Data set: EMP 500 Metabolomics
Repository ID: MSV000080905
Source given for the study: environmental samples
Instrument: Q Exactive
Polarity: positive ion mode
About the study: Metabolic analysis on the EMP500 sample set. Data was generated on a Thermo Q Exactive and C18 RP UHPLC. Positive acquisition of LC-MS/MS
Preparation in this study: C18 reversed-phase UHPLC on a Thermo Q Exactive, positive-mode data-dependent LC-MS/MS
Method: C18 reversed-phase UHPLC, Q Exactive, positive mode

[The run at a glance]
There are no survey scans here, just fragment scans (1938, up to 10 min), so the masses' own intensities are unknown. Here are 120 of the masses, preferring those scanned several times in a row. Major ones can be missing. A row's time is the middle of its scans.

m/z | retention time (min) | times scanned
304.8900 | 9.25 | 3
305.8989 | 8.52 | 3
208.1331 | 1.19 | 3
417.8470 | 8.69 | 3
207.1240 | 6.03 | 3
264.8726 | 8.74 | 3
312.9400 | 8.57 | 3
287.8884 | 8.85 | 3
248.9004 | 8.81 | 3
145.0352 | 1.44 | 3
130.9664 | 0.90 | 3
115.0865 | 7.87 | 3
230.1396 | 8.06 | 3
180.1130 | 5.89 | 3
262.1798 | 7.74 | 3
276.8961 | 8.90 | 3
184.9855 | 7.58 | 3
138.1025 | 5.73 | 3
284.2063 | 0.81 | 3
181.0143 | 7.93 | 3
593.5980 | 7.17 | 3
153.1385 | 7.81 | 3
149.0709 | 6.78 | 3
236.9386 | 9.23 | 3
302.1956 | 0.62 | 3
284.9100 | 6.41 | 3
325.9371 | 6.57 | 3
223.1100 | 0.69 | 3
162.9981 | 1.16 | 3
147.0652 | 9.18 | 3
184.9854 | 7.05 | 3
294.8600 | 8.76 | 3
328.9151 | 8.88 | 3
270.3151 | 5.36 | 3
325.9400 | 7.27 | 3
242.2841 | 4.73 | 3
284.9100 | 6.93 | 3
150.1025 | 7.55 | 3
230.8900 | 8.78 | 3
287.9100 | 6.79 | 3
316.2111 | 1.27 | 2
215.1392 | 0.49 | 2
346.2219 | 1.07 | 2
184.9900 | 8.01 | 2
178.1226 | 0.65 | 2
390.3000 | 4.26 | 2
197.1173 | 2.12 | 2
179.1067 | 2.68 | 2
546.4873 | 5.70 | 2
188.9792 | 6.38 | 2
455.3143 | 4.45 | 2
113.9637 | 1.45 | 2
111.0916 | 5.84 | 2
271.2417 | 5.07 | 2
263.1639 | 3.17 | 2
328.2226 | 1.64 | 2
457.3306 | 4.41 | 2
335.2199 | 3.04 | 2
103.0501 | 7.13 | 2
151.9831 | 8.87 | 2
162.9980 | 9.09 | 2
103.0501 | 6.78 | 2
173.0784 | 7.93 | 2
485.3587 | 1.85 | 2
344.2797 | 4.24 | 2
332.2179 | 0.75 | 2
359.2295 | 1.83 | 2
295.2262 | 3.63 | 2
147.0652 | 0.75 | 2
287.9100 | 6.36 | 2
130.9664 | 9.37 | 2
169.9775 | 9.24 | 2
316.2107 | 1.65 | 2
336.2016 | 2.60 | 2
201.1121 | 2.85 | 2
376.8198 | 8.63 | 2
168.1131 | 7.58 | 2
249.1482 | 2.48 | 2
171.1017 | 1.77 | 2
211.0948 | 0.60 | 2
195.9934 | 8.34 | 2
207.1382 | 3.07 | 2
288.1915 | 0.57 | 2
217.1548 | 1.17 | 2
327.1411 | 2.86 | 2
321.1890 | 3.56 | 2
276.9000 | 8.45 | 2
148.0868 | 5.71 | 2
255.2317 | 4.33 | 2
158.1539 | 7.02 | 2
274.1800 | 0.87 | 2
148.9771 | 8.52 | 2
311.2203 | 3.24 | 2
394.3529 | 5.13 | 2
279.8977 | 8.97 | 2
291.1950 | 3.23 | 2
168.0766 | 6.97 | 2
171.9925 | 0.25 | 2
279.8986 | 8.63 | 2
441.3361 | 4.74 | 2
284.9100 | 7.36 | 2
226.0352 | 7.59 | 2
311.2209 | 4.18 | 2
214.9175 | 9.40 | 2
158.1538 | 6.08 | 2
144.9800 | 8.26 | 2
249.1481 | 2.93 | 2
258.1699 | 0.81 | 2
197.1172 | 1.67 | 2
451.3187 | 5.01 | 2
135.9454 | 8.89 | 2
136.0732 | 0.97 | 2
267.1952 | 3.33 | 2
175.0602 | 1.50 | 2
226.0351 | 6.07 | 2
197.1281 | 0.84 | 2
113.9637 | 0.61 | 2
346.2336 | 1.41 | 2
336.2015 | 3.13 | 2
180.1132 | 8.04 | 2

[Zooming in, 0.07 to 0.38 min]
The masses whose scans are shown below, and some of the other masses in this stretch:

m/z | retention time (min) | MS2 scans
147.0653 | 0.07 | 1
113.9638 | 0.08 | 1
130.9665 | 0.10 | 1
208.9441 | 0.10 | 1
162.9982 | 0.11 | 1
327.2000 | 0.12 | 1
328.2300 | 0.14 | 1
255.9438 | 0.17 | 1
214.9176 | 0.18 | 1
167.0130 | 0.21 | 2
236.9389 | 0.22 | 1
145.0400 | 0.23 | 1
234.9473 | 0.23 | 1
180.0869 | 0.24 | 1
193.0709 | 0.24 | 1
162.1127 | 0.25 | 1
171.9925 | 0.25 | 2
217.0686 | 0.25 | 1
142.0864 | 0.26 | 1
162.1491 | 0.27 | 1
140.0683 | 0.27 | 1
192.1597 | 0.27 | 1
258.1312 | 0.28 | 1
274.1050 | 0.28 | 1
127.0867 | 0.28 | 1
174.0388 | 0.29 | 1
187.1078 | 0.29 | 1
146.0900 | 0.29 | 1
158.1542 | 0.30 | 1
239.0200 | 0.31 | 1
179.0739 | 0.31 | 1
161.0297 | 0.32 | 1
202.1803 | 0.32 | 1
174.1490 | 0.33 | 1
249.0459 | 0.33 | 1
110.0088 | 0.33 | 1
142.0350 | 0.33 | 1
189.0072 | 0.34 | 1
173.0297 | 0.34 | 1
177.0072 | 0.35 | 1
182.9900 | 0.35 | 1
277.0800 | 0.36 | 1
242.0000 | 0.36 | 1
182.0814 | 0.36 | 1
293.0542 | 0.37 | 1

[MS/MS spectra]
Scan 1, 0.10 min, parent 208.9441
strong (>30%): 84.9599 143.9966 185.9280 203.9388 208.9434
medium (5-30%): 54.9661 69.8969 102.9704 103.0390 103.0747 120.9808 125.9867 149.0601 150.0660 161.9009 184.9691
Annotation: Reads as inorganic or metal-containing ion.

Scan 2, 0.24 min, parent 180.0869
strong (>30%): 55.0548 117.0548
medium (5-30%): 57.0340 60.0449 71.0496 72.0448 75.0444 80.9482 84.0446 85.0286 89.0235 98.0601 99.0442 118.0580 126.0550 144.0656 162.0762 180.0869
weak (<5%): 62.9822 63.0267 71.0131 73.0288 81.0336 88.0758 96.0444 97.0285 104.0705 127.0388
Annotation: Assigned product ions: 162.0762 C6H12NO4+, 117.0548 C5H9O3+, 99.0442 C5H7O2+, 72.0448 C3H6NO+, 57.0340 C3H5O+, 55.0548 C4H7+. The ion is C6H14NO5+.

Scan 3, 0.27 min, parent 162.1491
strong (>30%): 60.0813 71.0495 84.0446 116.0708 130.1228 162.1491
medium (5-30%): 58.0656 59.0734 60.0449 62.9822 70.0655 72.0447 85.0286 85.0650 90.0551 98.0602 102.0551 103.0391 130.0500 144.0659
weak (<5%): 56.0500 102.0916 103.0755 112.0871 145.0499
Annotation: Fragments: 130.1228 C7H16NO+, 71.0495 C4H7O+, 70.0655 C4H8N+, 60.0813 C3H10N+. The ion is C8H20NO2+.
Candidates for C8H20NO2 [M]+, with the chance of each:
  0.18 (4-hydroxy-4-methoxybutyl)-trimethylazanium, COC(O)CCC[N+](C)(C)C
  0.03 COCCC(O)C[N+](C)(C)C (in silico)
  0.79 other

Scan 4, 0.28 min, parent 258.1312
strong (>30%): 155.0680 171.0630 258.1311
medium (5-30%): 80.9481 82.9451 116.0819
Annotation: Fragments: 171.0630 C6H12NaO4+, 155.0680 C6H12NaO3+. Best ion formula, uncertain: C10H21NNaO5+.

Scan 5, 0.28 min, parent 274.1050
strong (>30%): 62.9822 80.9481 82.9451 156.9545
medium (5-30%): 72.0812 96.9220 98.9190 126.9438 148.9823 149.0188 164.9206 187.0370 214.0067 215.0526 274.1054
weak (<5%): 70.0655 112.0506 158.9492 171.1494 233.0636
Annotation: Best ion formula, uncertain: C10H21KNO5+. This ion alone may not settle the call. Much of the strong signal is not assigned to this ion.

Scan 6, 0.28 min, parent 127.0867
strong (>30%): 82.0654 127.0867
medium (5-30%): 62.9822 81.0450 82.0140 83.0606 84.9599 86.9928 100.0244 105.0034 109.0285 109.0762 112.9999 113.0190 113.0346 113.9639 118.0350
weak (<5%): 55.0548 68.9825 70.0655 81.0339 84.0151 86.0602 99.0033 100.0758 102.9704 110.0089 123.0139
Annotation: Precursor loses H2O to 109.0762, CH3NO to 82.0654, C2H6O to 81.0450. Ion C6H11N2O+, likely [M+H]+ of C6H10N2O; structure open.

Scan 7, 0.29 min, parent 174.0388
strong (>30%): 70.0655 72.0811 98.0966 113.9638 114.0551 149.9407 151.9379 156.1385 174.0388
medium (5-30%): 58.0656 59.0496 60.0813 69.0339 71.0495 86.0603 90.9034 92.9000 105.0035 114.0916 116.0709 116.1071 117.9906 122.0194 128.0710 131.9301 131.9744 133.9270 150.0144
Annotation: Best ion formula, uncertain: C5H5N5NaO+. This ion alone may not settle the call. Much of the strong signal is not assigned to this ion.

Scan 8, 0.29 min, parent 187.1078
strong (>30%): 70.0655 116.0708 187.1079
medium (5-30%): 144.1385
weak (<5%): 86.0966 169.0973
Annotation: Fragment formulas: 116.0708 C5H10NO2+, 70.0655 C4H8N+. Likely Alanyl-proline, CC(N)C(=O)N1CCCC1C(=O)O or a close isomer (C8H14N2O3, [M+H]+).

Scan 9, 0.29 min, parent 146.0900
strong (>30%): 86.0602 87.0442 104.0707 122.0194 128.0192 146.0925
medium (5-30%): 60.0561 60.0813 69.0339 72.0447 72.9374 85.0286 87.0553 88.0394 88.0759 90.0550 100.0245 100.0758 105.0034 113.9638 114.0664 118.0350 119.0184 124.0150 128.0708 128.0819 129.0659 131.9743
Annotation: Ion C5H12N3O2+, likely [M+H]+ of C5H11N3O2; structure open.

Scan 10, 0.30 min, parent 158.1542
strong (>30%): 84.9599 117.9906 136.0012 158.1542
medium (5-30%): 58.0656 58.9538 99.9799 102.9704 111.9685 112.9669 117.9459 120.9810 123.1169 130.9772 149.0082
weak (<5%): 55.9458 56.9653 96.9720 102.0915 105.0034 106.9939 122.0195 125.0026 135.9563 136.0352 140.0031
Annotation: Assigned product ions: 123.1169 C9H15+, 102.0915 C5H12NO+, 58.0656 C3H8N+. Best ion formula, uncertain: C9H20NO+. Much of the strong signal is not assigned to this ion.

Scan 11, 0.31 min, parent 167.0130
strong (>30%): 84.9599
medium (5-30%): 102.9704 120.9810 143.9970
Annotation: Reads as inorganic or metal-containing ion.

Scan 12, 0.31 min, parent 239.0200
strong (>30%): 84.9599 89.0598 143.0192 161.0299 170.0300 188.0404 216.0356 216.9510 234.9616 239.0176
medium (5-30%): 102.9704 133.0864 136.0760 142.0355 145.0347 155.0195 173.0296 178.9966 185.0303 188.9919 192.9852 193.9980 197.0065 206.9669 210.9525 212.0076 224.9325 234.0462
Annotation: Precursor loses CH3NO to 193.9980. No confident formula. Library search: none.

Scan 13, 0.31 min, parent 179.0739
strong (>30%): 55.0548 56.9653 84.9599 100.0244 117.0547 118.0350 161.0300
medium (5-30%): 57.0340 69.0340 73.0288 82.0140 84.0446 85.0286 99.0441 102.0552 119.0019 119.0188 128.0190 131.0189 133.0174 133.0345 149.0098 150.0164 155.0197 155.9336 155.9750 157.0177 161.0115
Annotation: The ion is C7H15O3S+. A better scan would help confirm this. Much of the strong signal is not assigned to this ion.

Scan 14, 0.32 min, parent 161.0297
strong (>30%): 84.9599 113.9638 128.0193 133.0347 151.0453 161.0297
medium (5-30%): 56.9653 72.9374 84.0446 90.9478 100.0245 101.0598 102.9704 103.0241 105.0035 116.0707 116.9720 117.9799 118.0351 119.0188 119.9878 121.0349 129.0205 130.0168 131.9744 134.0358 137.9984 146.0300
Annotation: Likely magnesium adduct ion: MgC4H9O5+. A better scan would help confirm this.

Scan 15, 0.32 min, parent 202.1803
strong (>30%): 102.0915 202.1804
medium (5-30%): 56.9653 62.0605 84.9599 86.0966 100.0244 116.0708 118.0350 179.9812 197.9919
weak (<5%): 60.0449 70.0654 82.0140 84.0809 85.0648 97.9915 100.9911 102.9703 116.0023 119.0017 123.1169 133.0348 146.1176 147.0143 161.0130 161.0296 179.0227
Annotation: Assigned product ions: 102.0915 C5H12NO+, 86.0966 C5H12N+. Ion C11H24NO2+, likely [M+H]+ of C11H23NO2; structure open.
Candidates for C11H23NO2 [M+H]+, with the chance of each:
  0.18 4-Hydroxy-1-(2-hydroxyethyl)-2,2,6,6-tetramethylpiperidine, CC1(C)CC(O)CC(C)(C)N1CCO
  0.82 other

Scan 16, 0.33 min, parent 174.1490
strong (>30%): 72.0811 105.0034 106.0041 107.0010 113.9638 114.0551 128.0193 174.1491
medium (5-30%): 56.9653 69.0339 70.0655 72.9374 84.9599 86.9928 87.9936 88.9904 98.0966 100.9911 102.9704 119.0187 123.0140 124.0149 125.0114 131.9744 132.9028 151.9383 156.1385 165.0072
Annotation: The ion is C9H20NO2+. Much of the strong signal is not assigned to this ion.

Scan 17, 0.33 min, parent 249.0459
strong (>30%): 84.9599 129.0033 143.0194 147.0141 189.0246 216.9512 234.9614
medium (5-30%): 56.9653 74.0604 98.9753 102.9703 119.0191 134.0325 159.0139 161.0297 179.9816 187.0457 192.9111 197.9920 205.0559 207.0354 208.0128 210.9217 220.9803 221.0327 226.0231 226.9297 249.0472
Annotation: Precursor loses C2H4O2 to 189.0246. No confident formula. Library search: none.

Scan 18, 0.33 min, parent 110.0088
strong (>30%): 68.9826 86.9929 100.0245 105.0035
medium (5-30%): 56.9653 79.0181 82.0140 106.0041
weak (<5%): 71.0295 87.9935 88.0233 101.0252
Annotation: Likely magnesium adduct ion: MgC3H4NO2+.

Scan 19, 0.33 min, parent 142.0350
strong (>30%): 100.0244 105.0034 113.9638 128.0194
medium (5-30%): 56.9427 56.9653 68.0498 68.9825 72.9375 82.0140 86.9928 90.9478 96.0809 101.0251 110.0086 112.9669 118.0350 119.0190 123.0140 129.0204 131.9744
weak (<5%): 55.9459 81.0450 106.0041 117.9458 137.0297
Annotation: Precursor loses CH4O to 110.0086, C2H2O to 100.0244, C2H4O2 to 82.0140. No confident formula. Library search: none.

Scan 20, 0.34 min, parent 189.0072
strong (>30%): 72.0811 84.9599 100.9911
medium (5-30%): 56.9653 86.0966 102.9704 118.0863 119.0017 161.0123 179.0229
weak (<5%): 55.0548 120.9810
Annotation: Likely calcium adduct ion: CaC5H9O5+.

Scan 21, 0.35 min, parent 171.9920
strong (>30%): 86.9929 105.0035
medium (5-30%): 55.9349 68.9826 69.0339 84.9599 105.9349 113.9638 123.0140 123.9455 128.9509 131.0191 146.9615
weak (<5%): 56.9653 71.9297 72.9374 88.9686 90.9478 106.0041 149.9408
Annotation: Reads as inorganic or metal-containing ion. A better scan would help confirm this.

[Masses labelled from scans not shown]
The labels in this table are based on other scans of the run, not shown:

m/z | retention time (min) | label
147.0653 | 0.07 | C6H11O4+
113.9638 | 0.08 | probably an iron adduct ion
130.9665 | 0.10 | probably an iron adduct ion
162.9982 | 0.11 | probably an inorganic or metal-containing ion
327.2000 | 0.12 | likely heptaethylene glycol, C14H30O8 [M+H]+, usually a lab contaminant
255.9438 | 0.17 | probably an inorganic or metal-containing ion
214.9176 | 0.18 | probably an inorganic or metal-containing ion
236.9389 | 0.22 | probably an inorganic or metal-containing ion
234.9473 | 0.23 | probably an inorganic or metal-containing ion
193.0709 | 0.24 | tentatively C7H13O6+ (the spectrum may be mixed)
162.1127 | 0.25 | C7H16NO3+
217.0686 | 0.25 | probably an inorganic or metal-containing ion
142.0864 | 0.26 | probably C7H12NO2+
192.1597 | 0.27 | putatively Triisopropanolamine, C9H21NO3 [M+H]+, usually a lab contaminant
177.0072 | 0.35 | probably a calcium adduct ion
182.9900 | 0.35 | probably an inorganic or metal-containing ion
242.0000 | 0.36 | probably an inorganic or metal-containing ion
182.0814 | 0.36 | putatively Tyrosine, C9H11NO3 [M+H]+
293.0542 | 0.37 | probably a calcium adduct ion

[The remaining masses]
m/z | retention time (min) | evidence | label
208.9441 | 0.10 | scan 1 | probably an inorganic or metal-containing ion
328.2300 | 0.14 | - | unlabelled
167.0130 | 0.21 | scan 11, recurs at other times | probably an inorganic or metal-containing ion (perhaps background, or a peak's tail)
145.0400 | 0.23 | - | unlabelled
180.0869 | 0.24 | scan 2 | C6H14NO5+
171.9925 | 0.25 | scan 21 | probably an inorganic or metal-containing ion
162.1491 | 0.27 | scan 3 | C8H20NO2+
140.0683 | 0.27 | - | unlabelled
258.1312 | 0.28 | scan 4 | tentatively C10H21NNaO5+
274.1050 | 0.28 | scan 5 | tentatively C10H21KNO5+ (the spectrum may be mixed)
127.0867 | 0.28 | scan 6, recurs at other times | probably C6H10N2O [M+H]+ (perhaps background, or a peak's tail)
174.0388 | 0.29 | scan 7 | tentatively C5H5N5NaO+ (the spectrum may be mixed)
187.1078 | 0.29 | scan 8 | likely Alanyl-proline or an isomer, C8H14N2O3 [M+H]+
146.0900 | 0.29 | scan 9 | probably C5H11N3O2 [M+H]+
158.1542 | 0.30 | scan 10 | tentatively C9H20NO+ (the spectrum may be mixed)
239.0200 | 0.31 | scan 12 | unlabelled
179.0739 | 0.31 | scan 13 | probably C7H15O3S+ (the spectrum may be mixed)
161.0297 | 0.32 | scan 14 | probably a magnesium adduct ion
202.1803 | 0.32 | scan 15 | probably C11H23NO2 [M+H]+
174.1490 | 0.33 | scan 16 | probably C9H20NO2+ (the spectrum may be mixed)
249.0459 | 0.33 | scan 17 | unlabelled
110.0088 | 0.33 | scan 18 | probably a magnesium adduct ion
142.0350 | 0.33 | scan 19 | unlabelled
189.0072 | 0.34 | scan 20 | probably a calcium adduct ion
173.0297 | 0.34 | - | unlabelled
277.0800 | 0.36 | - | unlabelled